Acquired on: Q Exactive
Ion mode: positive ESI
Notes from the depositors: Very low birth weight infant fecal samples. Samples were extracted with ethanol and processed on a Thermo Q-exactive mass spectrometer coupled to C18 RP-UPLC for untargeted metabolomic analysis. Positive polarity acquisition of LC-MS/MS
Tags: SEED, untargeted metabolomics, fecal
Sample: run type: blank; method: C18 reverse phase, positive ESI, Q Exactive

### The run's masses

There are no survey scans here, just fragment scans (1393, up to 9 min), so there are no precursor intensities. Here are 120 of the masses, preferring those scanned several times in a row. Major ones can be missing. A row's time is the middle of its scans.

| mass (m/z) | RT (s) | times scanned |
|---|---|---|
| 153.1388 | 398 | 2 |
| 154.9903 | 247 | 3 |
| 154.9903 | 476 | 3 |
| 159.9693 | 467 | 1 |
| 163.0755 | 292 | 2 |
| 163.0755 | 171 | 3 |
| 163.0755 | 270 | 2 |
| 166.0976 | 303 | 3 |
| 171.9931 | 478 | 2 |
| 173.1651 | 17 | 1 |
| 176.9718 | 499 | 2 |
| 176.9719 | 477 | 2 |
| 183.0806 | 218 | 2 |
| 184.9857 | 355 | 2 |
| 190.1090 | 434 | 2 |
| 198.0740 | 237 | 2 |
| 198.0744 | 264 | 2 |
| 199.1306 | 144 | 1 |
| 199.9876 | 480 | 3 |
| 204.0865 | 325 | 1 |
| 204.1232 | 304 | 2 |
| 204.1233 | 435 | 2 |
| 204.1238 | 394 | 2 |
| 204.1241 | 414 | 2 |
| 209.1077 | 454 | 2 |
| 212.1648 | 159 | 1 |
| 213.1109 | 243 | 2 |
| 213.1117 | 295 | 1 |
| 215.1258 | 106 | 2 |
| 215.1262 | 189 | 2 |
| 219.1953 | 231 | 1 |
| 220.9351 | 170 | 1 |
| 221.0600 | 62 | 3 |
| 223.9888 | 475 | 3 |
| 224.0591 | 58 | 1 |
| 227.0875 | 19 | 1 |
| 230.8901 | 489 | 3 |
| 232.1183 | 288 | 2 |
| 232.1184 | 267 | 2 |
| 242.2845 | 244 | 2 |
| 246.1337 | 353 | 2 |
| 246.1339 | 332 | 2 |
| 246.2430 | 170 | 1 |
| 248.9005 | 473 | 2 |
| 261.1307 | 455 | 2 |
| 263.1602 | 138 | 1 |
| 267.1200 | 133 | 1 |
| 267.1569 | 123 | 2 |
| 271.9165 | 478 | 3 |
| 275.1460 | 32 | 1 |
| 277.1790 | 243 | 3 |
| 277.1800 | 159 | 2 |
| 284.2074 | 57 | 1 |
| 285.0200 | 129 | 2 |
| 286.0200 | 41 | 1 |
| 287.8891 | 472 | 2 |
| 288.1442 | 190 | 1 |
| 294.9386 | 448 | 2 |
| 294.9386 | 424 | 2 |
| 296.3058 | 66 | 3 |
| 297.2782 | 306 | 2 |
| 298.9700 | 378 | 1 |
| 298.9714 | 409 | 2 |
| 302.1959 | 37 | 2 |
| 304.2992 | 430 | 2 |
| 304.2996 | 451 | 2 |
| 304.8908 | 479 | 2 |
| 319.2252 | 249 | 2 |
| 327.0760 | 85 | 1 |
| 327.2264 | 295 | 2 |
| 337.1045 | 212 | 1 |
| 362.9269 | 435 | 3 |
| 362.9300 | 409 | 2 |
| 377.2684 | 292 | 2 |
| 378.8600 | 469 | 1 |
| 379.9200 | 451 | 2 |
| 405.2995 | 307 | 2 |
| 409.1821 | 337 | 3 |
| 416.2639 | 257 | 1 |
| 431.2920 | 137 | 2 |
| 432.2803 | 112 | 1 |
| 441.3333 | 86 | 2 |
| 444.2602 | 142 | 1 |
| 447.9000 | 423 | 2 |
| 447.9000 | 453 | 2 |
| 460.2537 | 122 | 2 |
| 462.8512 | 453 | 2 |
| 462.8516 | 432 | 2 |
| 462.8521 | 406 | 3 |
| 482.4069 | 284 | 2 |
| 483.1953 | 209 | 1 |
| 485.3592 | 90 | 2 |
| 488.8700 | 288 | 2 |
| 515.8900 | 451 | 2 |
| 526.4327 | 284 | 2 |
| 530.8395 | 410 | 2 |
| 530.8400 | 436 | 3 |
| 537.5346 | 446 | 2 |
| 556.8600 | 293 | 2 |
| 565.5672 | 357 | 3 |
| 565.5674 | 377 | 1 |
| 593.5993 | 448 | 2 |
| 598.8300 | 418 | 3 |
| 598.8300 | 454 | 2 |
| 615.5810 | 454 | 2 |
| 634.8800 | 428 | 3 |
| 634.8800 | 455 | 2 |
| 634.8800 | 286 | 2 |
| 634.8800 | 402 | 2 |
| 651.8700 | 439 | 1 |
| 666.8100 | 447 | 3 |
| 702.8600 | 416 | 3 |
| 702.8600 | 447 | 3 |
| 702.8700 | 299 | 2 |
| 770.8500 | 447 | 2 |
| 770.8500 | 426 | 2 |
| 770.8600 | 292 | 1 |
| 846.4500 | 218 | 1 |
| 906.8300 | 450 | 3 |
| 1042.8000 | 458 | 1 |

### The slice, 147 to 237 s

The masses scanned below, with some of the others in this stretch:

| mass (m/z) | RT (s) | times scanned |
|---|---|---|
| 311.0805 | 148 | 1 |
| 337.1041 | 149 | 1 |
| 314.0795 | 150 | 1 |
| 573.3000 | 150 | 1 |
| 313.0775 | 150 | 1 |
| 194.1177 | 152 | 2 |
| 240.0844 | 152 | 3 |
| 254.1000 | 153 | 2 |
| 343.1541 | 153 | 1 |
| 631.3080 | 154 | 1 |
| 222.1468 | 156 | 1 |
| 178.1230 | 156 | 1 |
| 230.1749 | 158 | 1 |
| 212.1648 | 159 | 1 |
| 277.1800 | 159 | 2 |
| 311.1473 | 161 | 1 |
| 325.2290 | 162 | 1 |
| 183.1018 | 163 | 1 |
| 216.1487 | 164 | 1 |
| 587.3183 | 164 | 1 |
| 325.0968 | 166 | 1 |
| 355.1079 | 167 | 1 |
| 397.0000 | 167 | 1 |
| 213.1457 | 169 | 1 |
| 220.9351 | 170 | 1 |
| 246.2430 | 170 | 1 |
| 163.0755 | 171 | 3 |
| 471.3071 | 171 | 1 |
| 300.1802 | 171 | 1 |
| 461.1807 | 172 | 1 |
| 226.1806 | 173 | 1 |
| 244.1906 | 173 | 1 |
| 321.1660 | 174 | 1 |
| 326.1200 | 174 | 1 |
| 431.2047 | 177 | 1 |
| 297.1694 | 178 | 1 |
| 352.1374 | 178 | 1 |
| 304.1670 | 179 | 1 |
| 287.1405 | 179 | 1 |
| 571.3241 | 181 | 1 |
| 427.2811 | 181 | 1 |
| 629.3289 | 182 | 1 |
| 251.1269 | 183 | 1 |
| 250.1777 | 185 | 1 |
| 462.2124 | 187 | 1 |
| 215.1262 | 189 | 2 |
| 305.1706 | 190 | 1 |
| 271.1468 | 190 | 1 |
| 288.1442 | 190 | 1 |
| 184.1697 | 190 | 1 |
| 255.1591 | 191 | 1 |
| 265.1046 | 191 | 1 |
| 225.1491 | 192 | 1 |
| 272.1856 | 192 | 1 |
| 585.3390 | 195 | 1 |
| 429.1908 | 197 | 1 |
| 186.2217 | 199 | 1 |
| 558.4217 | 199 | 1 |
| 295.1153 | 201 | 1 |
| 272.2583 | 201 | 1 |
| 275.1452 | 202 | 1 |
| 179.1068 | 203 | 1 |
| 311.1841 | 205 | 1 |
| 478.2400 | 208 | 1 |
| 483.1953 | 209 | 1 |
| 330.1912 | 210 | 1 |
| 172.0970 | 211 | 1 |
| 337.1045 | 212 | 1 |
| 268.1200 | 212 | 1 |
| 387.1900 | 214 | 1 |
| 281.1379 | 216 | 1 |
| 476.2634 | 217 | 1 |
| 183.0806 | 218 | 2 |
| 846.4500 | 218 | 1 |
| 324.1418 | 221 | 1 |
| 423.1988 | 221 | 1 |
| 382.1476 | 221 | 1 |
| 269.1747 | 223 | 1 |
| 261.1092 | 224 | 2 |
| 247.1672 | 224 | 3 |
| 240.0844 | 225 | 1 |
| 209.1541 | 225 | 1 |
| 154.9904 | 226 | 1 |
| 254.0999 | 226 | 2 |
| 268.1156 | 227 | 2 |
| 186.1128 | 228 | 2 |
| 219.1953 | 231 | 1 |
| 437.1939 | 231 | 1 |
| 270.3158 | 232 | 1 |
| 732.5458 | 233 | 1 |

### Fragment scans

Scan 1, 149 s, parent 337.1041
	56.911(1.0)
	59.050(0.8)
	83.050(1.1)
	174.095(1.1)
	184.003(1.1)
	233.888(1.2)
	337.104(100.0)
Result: Composition C18H18NaO5+; not identified further. This scan alone may not settle the call.

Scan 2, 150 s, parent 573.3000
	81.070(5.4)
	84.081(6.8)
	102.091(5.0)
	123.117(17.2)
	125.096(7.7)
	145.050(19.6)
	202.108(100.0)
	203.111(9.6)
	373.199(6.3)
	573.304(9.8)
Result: Ion formula probably C23H41N8O9+. This spectrum alone may not be enough to confirm it.
Peak assignments: m/z 573.304 C23H41N8O9+ (precursor); m/z 125.096 C8H13O+; m/z 123.117 C9H15+; m/z 102.091 C5H12NO+; m/z 84.081 C5H10N+; m/z 81.070 C6H9+

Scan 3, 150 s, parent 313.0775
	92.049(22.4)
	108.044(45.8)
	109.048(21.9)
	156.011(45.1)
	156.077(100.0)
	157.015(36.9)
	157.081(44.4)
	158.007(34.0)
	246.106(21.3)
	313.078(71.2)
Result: Small ions: 92.049 C6H6N+.

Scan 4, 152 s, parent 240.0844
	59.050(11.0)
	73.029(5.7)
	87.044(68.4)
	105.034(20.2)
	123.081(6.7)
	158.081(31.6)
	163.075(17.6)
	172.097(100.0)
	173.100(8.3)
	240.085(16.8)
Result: C9H15NNaO5+; most likely C9H15NO5 as [M+Na]+. No structure assigned. Another ion of the same compound would help confirm this.
Peak assignments: m/z 240.085 C9H15NNaO5+ (precursor); m/z 172.097 C8H14NO3+ (loss of CHNaO2); m/z 158.081 C7H12NO3+ (loss of C2H3NaO2); m/z 123.081 C8H11O+; m/z 105.034 C7H5O+; m/z 87.044 C4H7O2+; m/z 73.029 C3H5O2+; m/z 59.050 C3H7O+

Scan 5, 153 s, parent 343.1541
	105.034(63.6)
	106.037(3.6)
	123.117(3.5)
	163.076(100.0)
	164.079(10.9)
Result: Tentatively Di(propylene glycol) dibenzoate, CC(COCC(C)OC(=O)c1ccccc1)OC(=O)c1ccccc1 (C20H22O5, [M+H]+).
Possible structures for C20H22O5 [M+H]+ (probability): Di(propylene glycol) dibenzoate, CC(COCC(C)OC(=O)c1ccccc1)OC(=O)c1ccccc1 0.61; 2-(2-benzoyloxypropoxy)propyl benzoate, CC(COC(=O)c1ccccc1)OCC(C)OC(=O)c1ccccc1 0.11; 3-(3-benzoyloxypropoxy)propyl benzoate, O=C(OCCCOCCCOC(=O)c1ccccc1)c1ccccc1 0.10; 2-(1-benzoyloxypropan-2-yloxy)propyl benzoate, CC(COC(=O)c1ccccc1)OC(C)COC(=O)c1ccccc1 0.09; not listed 0.09
Peak assignments: m/z 163.076 C10H11O2+; m/z 105.034 C7H5O+

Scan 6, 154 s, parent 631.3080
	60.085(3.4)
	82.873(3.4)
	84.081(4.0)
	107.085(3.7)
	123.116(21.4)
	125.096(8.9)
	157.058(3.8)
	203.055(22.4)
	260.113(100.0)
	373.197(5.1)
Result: Ion formula probably C38H45O8+. The selected precursor is its M+2 isotope peak.

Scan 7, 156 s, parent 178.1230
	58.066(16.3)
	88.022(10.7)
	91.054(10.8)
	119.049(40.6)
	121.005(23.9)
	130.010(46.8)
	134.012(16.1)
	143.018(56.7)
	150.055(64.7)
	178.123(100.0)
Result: Ion formula probably C11H16NO+. Some main peaks are unassigned, so the spectrum may be mixed.

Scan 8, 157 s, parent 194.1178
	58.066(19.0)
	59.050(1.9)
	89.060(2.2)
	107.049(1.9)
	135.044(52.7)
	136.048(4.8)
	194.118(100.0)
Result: Tentatively (4-carboxyphenyl)methyl-trimethylazanium, C[N+](C)(C)Cc1ccc(C(=O)O)cc1 or a related isomer (C11H16NO2, [M]+).
Possible structures for C11H16NO2 [M]+ (probability): (4-carboxyphenyl)methyl-trimethylazanium, C[N+](C)(C)Cc1ccc(C(=O)O)cc1 0.40; (3-carboxyphenyl)methyl-trimethylazanium, C[N+](C)(C)Cc1cccc(C(=O)O)c1 0.06; not listed 0.54
Peak assignments: m/z 194.118 C11H16NO2+ (precursor); m/z 135.044 C8H7O2+ (loss of C3H9N); m/z 58.066 C3H8N+

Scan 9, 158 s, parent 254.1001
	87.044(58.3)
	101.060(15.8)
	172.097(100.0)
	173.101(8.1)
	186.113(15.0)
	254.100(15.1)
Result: Tentatively 2-[acetyl(2-acetyloxyethyl)amino]ethyl acetate, CC(=O)OCCN(CCOC(C)=O)C(C)=O (C10H17NO5, [M+Na]+).
Possible structures for C10H17NO5 [M+Na]+ (probability): 2-[acetyl(2-acetyloxyethyl)amino]ethyl acetate, CC(=O)OCCN(CCOC(C)=O)C(C)=O 0.64; not listed 0.36
Peak assignments: m/z 254.100 C10H17NNaO5+ (precursor); m/z 186.113 C9H16NO3+ (loss of CHNaO2); m/z 172.097 C8H14NO3+ (loss of C2H3NaO2); m/z 101.060 C5H9O2+; m/z 87.044 C4H7O2+

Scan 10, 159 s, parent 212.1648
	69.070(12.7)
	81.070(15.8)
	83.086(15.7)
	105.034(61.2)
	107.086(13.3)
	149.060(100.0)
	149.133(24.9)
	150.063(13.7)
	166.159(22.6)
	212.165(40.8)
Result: Composition C12H22NO2+; not identified further.
Peak assignments: m/z 212.165 C12H22NO2+ (precursor); m/z 166.159 C11H20N+ (loss of CH2O2); m/z 149.133 C11H17+ (loss of CH5NO2); m/z 107.086 C8H11+; m/z 105.034 C7H5O+; m/z 83.086 C6H11+; m/z 81.070 C6H9+; m/z 69.070 C5H9+

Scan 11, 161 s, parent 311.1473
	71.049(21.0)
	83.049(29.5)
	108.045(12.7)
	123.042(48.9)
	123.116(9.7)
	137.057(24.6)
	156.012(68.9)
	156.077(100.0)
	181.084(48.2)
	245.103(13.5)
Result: Possibly a dimer of the ion at 156.077.

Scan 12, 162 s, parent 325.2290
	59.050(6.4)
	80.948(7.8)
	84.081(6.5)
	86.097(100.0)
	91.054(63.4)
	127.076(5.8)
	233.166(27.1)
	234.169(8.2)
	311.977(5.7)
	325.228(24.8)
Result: [M]+ of C21H29N2O, probably Denatonium, CC[N+](CC)(CC(=O)Nc1c(C)cccc1C)Cc1ccccc1.
Possible structures for C21H29N2O [M]+ (probability): Denatonium, CC[N+](CC)(CC(=O)Nc1c(C)cccc1C)Cc1ccccc1 0.88; not listed 0.12
Peak assignments: m/z 325.228 C21H29N2O+ (precursor); m/z 233.166 C14H21N2O+ (loss of C7H8); m/z 91.054 C7H7+ benzyl/tropylium; m/z 86.097 C5H12N+; m/z 84.081 C5H10N+; m/z 59.050 C3H7O+

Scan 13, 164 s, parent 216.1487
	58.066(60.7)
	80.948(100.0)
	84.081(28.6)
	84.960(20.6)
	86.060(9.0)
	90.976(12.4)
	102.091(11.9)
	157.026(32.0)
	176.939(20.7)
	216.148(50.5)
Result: Small ions: 84.081 C5H10N+, 58.066 C3H8N+.

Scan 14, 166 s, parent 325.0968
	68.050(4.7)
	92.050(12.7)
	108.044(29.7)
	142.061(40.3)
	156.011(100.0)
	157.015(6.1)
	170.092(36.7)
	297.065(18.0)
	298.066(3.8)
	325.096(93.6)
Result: C13H17N4O4S+; most likely C13H16N4O4S as [M+H]+. No structure assigned.
Possible structures for C13H16N4O4S [M+H]+ (probability): CCOc1nc(NS(=O)(=O)c2ccc(N)cc2)cc(OC)n1 (in silico) 0.09; CCOc1cc(NS(=O)(=O)c2ccc(N)cc2)nc(OC)n1 (in silico) 0.05; CCOc1cc(OC)nc(NS(=O)(=O)c2ccc(N)cc2)n1 (in silico) 0.03; not listed 0.83
Peak assignments: m/z 325.096 C13H17N4O4S+ (precursor); m/z 297.065 C11H13N4O4S+ (loss of C2H4); m/z 170.092 C7H12N3O2+; m/z 156.011 C6H6NO2S+; m/z 142.061 C5H8N3O2+; m/z 108.044 C6H6NO+; m/z 92.050 C6H6N+; m/z 68.050 C4H6N+

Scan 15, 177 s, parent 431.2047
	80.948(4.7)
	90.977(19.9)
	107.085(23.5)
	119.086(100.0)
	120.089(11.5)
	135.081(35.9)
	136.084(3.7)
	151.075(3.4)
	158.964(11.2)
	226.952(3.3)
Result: Composition C24H31O7+; not identified further.
Peak assignments: m/z 135.081 C9H11O+; m/z 119.086 C9H11+; m/z 107.085 C8H11+

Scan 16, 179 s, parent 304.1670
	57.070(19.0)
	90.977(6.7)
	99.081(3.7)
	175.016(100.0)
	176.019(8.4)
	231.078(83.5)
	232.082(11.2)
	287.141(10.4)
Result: C14H27NO4P+; most likely C14H23O4P as [M+NH4]+. No structure assigned.
Possible structures for C14H23O4P [M+NH4]+ (probability): dibutyl phenyl phosphate, CCCCOP(=O)(OCCCC)Oc1ccccc1 0.10; (2,4-ditert-butylphenyl) dihydrogen phosphate, CC(C)(C)c1ccc(OP(=O)(O)O)c(C(C)(C)C)c1 0.09; (3,5-ditert-butylphenyl) dihydrogen phosphate, CC(C)(C)c1cc(OP(=O)(O)O)cc(C(C)(C)C)c1 0.05; not listed 0.76
Peak assignments: m/z 287.141 C14H24O4P+ (loss of NH3); m/z 231.078 C10H16O4P+ (loss of C4H11N); m/z 175.016 C6H8O4P+; m/z 57.070 C4H9+

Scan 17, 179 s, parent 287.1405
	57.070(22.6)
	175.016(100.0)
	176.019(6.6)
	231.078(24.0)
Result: Appears at about the same time as scan 16, and the two masses fit one molecule, C14H23O4P, as [M+NH4]+ there and [M+H]+ here. The ion is then C14H24O4P+.
Peak assignments: m/z 231.078 C10H16O4P+ (loss of C4H8); m/z 175.016 C6H8O4P+; m/z 57.070 C4H9+

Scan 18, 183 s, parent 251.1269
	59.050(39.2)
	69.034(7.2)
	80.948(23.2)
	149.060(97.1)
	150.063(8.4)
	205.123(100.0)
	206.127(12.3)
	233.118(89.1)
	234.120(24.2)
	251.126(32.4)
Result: C14H19O4+; most likely C14H18O4 as [M+H]+. No structure assigned. Likely class: Organooxygen compounds.
Possible structures for C14H18O4 [M+H]+ (probability): 5-(4-ethoxyphenyl)-3-methyl-5-oxopentanoic acid, CCOc1ccc(C(=O)CC(C)CC(=O)O)cc1 0.22; 6-(4-ethoxyphenyl)-6-oxohexanoic acid, CCOc1ccc(C(=O)CCCCC(=O)O)cc1 0.17; not listed 0.61
Peak assignments: m/z 251.126 C14H19O4+ (precursor); m/z 233.118 C14H17O3+ (loss of H2O); m/z 205.123 C13H17O2+ (loss of CH2O2); m/z 149.060 C9H9O2+; m/z 69.034 C4H5O+; m/z 59.050 C3H7O+

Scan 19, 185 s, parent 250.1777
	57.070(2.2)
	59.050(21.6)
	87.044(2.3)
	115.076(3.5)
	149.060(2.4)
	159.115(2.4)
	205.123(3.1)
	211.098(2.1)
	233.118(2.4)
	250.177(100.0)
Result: Composition C13H25NNaO2+; not identified further. Another ion of the same compound would help confirm this.
Peak assignments: m/z 250.177 C13H25NNaO2+ (precursor); m/z 115.076 C6H11O2+; m/z 87.044 C4H7O2+; m/z 59.050 C3H7O+; m/z 57.070 C4H9+

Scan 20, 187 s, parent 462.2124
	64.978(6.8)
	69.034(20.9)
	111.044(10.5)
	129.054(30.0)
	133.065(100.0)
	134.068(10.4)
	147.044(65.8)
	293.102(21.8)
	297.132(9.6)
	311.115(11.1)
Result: C24H32NO8+; most likely C24H28O8 as [M+NH4]+. No structure assigned.
Peak assignments: m/z 311.115 C15H19O7+; m/z 297.132 C15H21O6+; m/z 293.102 C15H17O6+; m/z 147.044 C9H7O2+; m/z 133.065 C9H9O+; m/z 129.054 C6H9O3+; m/z 111.044 C6H7O2+; m/z 69.034 C4H5O+

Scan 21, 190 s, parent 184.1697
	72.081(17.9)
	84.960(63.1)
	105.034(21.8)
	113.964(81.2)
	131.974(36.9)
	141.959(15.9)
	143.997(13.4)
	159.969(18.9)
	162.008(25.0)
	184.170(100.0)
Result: Ion formula probably C11H22NO+. Another ion of the same compound would help confirm this. Some main peaks are unassigned, so the spectrum may be mixed.

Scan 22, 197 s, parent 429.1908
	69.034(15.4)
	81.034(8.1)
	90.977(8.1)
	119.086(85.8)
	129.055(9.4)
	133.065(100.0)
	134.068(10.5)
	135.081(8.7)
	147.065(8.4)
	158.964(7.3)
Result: Composition C24H29O7+; not identified further.
Peak assignments: m/z 147.065 C6H11O4+; m/z 135.081 C9H11O+; m/z 133.065 C9H9O+; m/z 129.055 C6H9O3+; m/z 119.086 C9H11+; m/z 81.034 C5H5O+; m/z 69.034 C4H5O+

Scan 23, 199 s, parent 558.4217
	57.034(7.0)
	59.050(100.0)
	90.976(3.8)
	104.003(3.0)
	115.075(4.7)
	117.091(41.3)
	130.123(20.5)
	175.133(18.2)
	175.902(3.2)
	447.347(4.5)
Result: Composition C27H60NO10+; not identified further.
Peak assignments: m/z 175.133 C9H19O3+; m/z 117.091 C6H13O2+; m/z 115.075 C6H11O2+; m/z 59.050 C3H7O+; m/z 57.034 C3H5O+

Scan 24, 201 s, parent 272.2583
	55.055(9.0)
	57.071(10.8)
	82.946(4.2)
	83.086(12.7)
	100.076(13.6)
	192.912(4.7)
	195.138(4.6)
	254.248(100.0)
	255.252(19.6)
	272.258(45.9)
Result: C16H34NO2+; most likely C16H33NO2 as [M+H]+. No structure assigned.
Possible structures for C16H33NO2 [M+H]+ (probability): CCCCCCCCCCCCN1CCOC(O)C1 (in silico) 0.11; not listed 0.89
Peak assignments: m/z 272.258 C16H34NO2+ (precursor); m/z 254.248 C16H32NO+ (loss of H2O); m/z 100.076 C5H10NO+; m/z 83.086 C6H11+; m/z 57.071 C4H9+; m/z 55.055 C4H7+

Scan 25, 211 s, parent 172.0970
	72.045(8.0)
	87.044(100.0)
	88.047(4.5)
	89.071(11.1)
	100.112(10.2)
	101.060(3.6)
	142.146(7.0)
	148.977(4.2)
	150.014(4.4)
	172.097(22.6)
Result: Composition C8H14NO3+; not identified further.
Peak assignments: m/z 172.097 C8H14NO3+ (precursor); m/z 100.112 C6H14N+ (loss of C2O3); m/z 87.044 C4H7O2+ (loss of C4H7NO); m/z 72.045 C3H6NO+

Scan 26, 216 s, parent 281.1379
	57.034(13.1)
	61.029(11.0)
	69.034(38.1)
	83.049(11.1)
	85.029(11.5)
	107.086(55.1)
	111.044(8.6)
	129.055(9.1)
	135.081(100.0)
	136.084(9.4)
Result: Composition C15H21O5+; not identified further.
Possible structures for C15H22O6 [M+H-H2O]+ (probability): Cc1ccc(C2OC(CO)C(O)C(C(O)CO)O2)cc1C 0.27; Cc1ccc(C2OCC(O)C(C(O)C(O)CO)O2)cc1C 0.09; Cc1ccc(C2OCC(O)C(C(O)C(O)CO)O2)c(C)c1 0.07; not listed 0.57
Peak assignments: m/z 135.081 C9H11O+; m/z 129.055 C6H9O3+; m/z 111.044 C6H7O2+; m/z 107.086 C8H11+; m/z 85.029 C4H5O2+; m/z 83.049 C5H7O+; m/z 69.034 C4H5O+; m/z 61.029 C2H5O2+; m/z 57.034 C3H5O+

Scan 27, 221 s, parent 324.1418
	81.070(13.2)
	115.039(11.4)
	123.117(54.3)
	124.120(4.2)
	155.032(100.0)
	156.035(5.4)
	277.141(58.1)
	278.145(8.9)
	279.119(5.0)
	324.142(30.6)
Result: C14H23NNaO6+; most likely C14H23NO6 as [M+Na]+. No structure assigned.
Peak assignments: m/z 324.142 C14H23NNaO6+ (precursor); m/z 279.119 C13H20NaO5+ (loss of CH3NO); m/z 155.032 C5H8NaO4+; m/z 123.117 C9H15+; m/z 115.039 C5H7O3+; m/z 81.070 C6H9+

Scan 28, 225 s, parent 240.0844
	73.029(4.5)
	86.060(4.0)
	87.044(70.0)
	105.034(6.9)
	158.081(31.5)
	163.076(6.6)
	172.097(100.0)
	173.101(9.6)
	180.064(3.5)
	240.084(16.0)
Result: C9H15NNaO5+; most likely C9H15NO5 as [M+Na]+. No structure assigned. Another ion of the same compound would help confirm this.
Peak assignments: m/z 240.084 C9H15NNaO5+ (precursor); m/z 172.097 C8H14NO3+ (loss of CHNaO2); m/z 158.081 C7H12NO3+ (loss of C2H3NaO2); m/z 105.034 C7H5O+; m/z 87.044 C4H7O2+; m/z 73.029 C3H5O2+

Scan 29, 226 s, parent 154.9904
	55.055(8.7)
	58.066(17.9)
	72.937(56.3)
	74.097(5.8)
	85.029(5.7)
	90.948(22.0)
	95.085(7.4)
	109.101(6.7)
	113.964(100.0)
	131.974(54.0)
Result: Reads as inorganic or metal-containing ion.

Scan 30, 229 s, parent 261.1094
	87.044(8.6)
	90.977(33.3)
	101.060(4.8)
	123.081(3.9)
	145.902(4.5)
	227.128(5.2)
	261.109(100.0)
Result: Ion formula probably C13H18NaO4+. Another ion of the same compound would help confirm this.

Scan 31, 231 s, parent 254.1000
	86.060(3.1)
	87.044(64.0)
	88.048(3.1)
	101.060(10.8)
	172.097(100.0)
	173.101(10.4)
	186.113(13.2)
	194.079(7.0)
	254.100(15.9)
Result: Tentatively 2-[acetyl(2-acetyloxyethyl)amino]ethyl acetate, CC(=O)OCCN(CCOC(C)=O)C(C)=O (C10H17NO5, [M+Na]+).
Possible structures for C10H17NO5 [M+Na]+ (probability): 2-[acetyl(2-acetyloxyethyl)amino]ethyl acetate, CC(=O)OCCN(CCOC(C)=O)C(C)=O 0.65; not listed 0.35
Peak assignments: m/z 254.100 C10H17NNaO5+ (precursor); m/z 194.079 C8H13NNaO3+ (loss of C2H4O2); m/z 186.113 C9H16NO3+ (loss of CHNaO2); m/z 172.097 C8H14NO3+ (loss of C2H3NaO2); m/z 101.060 C5H9O2+; m/z 87.044 C4H7O2+

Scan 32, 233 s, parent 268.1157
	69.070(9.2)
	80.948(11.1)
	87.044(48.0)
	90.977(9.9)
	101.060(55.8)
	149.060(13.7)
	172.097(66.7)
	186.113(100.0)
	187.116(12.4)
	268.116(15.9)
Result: Small ions: 87.044 C4H7O2+, 69.070 C5H9+.

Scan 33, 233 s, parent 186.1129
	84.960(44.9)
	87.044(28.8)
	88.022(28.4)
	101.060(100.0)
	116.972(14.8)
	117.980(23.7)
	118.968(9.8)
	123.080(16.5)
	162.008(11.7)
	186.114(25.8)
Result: Ion formula probably C9H16NO3+.
Peak assignments: m/z 186.114 C9H16NO3+ (precursor); m/z 123.080 C8H11O+ (loss of CH5NO2); m/z 101.060 C5H9O2+ (loss of C4H7NO); m/z 87.044 C4H7O2+ (loss of C5H9NO)

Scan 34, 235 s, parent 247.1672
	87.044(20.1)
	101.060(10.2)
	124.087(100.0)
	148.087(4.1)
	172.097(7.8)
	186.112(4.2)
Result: Ion formula probably C12H19N6+. Another ion of the same compound would help confirm this.
Peak assignments: m/z 148.087 C8H10N3+ (loss of C4H9N3); m/z 124.087 C6H10N3+

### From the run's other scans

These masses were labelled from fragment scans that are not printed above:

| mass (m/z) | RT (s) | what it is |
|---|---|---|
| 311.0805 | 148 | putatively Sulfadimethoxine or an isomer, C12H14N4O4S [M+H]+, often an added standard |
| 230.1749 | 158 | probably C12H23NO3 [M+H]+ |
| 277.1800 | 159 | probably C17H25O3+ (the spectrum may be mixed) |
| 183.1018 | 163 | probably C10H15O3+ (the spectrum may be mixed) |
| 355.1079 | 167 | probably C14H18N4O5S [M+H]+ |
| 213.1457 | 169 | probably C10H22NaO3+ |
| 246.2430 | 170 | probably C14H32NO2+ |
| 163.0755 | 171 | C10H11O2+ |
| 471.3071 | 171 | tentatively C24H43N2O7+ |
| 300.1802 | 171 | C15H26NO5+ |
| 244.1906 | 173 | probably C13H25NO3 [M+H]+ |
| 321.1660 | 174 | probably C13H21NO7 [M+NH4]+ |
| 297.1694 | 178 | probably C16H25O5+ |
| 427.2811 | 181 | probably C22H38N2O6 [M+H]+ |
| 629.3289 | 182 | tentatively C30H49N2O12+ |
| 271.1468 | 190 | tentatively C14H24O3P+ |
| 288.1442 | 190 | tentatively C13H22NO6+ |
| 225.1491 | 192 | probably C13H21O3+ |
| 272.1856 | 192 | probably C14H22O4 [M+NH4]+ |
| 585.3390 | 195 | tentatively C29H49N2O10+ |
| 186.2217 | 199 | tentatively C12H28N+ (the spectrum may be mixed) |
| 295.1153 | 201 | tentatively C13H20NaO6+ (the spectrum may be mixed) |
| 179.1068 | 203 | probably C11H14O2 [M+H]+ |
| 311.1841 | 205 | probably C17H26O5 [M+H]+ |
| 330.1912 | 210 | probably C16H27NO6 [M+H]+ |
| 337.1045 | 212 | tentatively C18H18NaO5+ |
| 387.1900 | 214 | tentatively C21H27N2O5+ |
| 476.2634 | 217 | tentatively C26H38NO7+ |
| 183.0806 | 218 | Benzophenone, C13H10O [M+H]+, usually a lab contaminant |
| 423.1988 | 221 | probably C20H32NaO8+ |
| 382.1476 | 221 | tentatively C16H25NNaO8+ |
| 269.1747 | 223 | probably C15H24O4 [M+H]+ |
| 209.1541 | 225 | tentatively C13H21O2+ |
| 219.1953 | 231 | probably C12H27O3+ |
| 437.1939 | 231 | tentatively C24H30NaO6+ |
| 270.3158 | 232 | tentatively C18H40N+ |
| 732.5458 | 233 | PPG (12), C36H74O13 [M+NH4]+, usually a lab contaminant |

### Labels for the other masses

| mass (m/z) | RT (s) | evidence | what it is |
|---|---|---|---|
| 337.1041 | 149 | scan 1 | probably C18H18NaO5+ |
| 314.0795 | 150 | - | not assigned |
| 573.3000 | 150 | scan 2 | tentatively C23H41N8O9+ |
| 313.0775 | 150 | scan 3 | not assigned |
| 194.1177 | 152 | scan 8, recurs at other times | tentatively (4-carboxyphenyl)methyl-trimethylazanium or an isomer, C11H16NO2 [M]+, usually a lab contaminant (perhaps background, or a peak's tail) |
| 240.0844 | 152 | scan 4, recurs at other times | probably C9H15NO5 [M+Na]+ (perhaps background, or a peak's tail) |
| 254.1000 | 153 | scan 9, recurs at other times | tentatively 2-[acetyl(2-acetyloxyethyl)amino]ethyl acetate, C10H17NO5 [M+Na]+, usually a lab contaminant (perhaps background, or a peak's tail) |
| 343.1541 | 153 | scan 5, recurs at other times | tentatively Di(propylene glycol) dibenzoate, C20H22O5 [M+H]+, usually a lab contaminant (perhaps background, or a peak's tail) |
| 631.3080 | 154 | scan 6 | perhaps an isotope peak of C38H45O8+ |
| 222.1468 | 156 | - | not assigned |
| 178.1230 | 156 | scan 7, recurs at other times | tentatively C11H16NO+ (the spectrum may be mixed) (perhaps background, or a peak's tail) |
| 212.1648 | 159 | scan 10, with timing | probably [M+H-H2O]+ of the molecule that gives 230.1749 (C12H23NO3) |
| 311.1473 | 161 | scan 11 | not assigned |
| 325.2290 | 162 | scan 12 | likely Denatonium, C21H29N2O [M]+, usually a lab contaminant |
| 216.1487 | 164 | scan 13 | not assigned |
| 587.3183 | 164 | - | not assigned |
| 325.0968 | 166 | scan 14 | probably C13H16N4O4S [M+H]+ |
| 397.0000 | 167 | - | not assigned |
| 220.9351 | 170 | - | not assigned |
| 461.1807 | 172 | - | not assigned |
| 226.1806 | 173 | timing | probably [M+H-H2O]+ of the molecule that gives 244.1906 (C13H25NO3) |
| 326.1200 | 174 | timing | probably [M+Na]+ of the molecule that gives 321.1660 (C13H21NO7) |
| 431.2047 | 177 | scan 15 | C24H31O7+ |
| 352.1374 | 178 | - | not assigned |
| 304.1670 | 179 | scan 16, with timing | probably [M+NH4]+ of the molecule that gives 287.1405 (C14H23O4P) |
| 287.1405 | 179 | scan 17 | probably C14H23O4P [M+H]+ |
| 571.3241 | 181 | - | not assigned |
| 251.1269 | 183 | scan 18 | probably C14H18O4 [M+H]+ |
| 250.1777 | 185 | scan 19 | probably C13H25NNaO2+ |
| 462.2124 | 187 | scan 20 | probably C24H28O8 [M+NH4]+ |
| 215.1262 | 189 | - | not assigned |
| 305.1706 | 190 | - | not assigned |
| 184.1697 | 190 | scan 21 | tentatively C11H22NO+ (the spectrum may be mixed) |
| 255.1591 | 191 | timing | probably [M+H]+ of the molecule that gives 272.1856 (C14H22O4) |
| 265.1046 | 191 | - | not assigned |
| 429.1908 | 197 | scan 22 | C24H29O7+ |
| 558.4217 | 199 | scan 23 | C27H60NO10+ |
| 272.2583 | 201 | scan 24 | probably C16H33NO2 [M+H]+ |
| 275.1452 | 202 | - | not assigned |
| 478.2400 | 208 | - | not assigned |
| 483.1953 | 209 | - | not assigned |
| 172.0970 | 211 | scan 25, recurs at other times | C8H14NO3+ (perhaps background, or a peak's tail) |
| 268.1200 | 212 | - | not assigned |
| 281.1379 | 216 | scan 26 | C15H21O5+ |
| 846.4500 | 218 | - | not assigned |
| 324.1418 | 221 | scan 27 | probably C14H23NO6 [M+Na]+ |
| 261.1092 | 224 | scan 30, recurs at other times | tentatively C13H18NaO4+ (perhaps background, or a peak's tail) |
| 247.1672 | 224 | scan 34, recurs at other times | tentatively C12H19N6+ (perhaps background, or a peak's tail) |
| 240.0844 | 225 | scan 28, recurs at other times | probably C9H15NO5 [M+Na]+ (perhaps background, or a peak's tail) |
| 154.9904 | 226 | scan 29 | probably an inorganic or metal-containing ion |
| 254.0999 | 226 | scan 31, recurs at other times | tentatively 2-[acetyl(2-acetyloxyethyl)amino]ethyl acetate, C10H17NO5 [M+Na]+, usually a lab contaminant (perhaps background, or a peak's tail) |
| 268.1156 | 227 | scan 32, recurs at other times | not assigned (perhaps background, or a peak's tail) |
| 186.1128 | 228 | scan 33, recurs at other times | tentatively C9H16NO3+ (perhaps background, or a peak's tail) |

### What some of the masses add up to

- At 158 s, 2 masses probably come from one molecule, C12H23NO3: 230.1749 [M+H]+ and 212.1648 [M+H-H2O]+.
- At 173 s, 2 masses probably come from one molecule, C13H25NO3: 244.1906 [M+H]+ and 226.1806 [M+H-H2O]+.
- At 174 s, 2 masses probably come from one molecule, C13H21NO7: 321.1660 [M+NH4]+ and 326.1200 [M+Na]+.
- At 179 s, 2 masses probably come from one molecule, C14H23O4P: 287.1405 [M+H]+ and 304.1670 [M+NH4]+.
- At 192 s, 2 masses probably come from one molecule, C14H22O4: 272.1856 [M+NH4]+ and 255.1591 [M+H]+.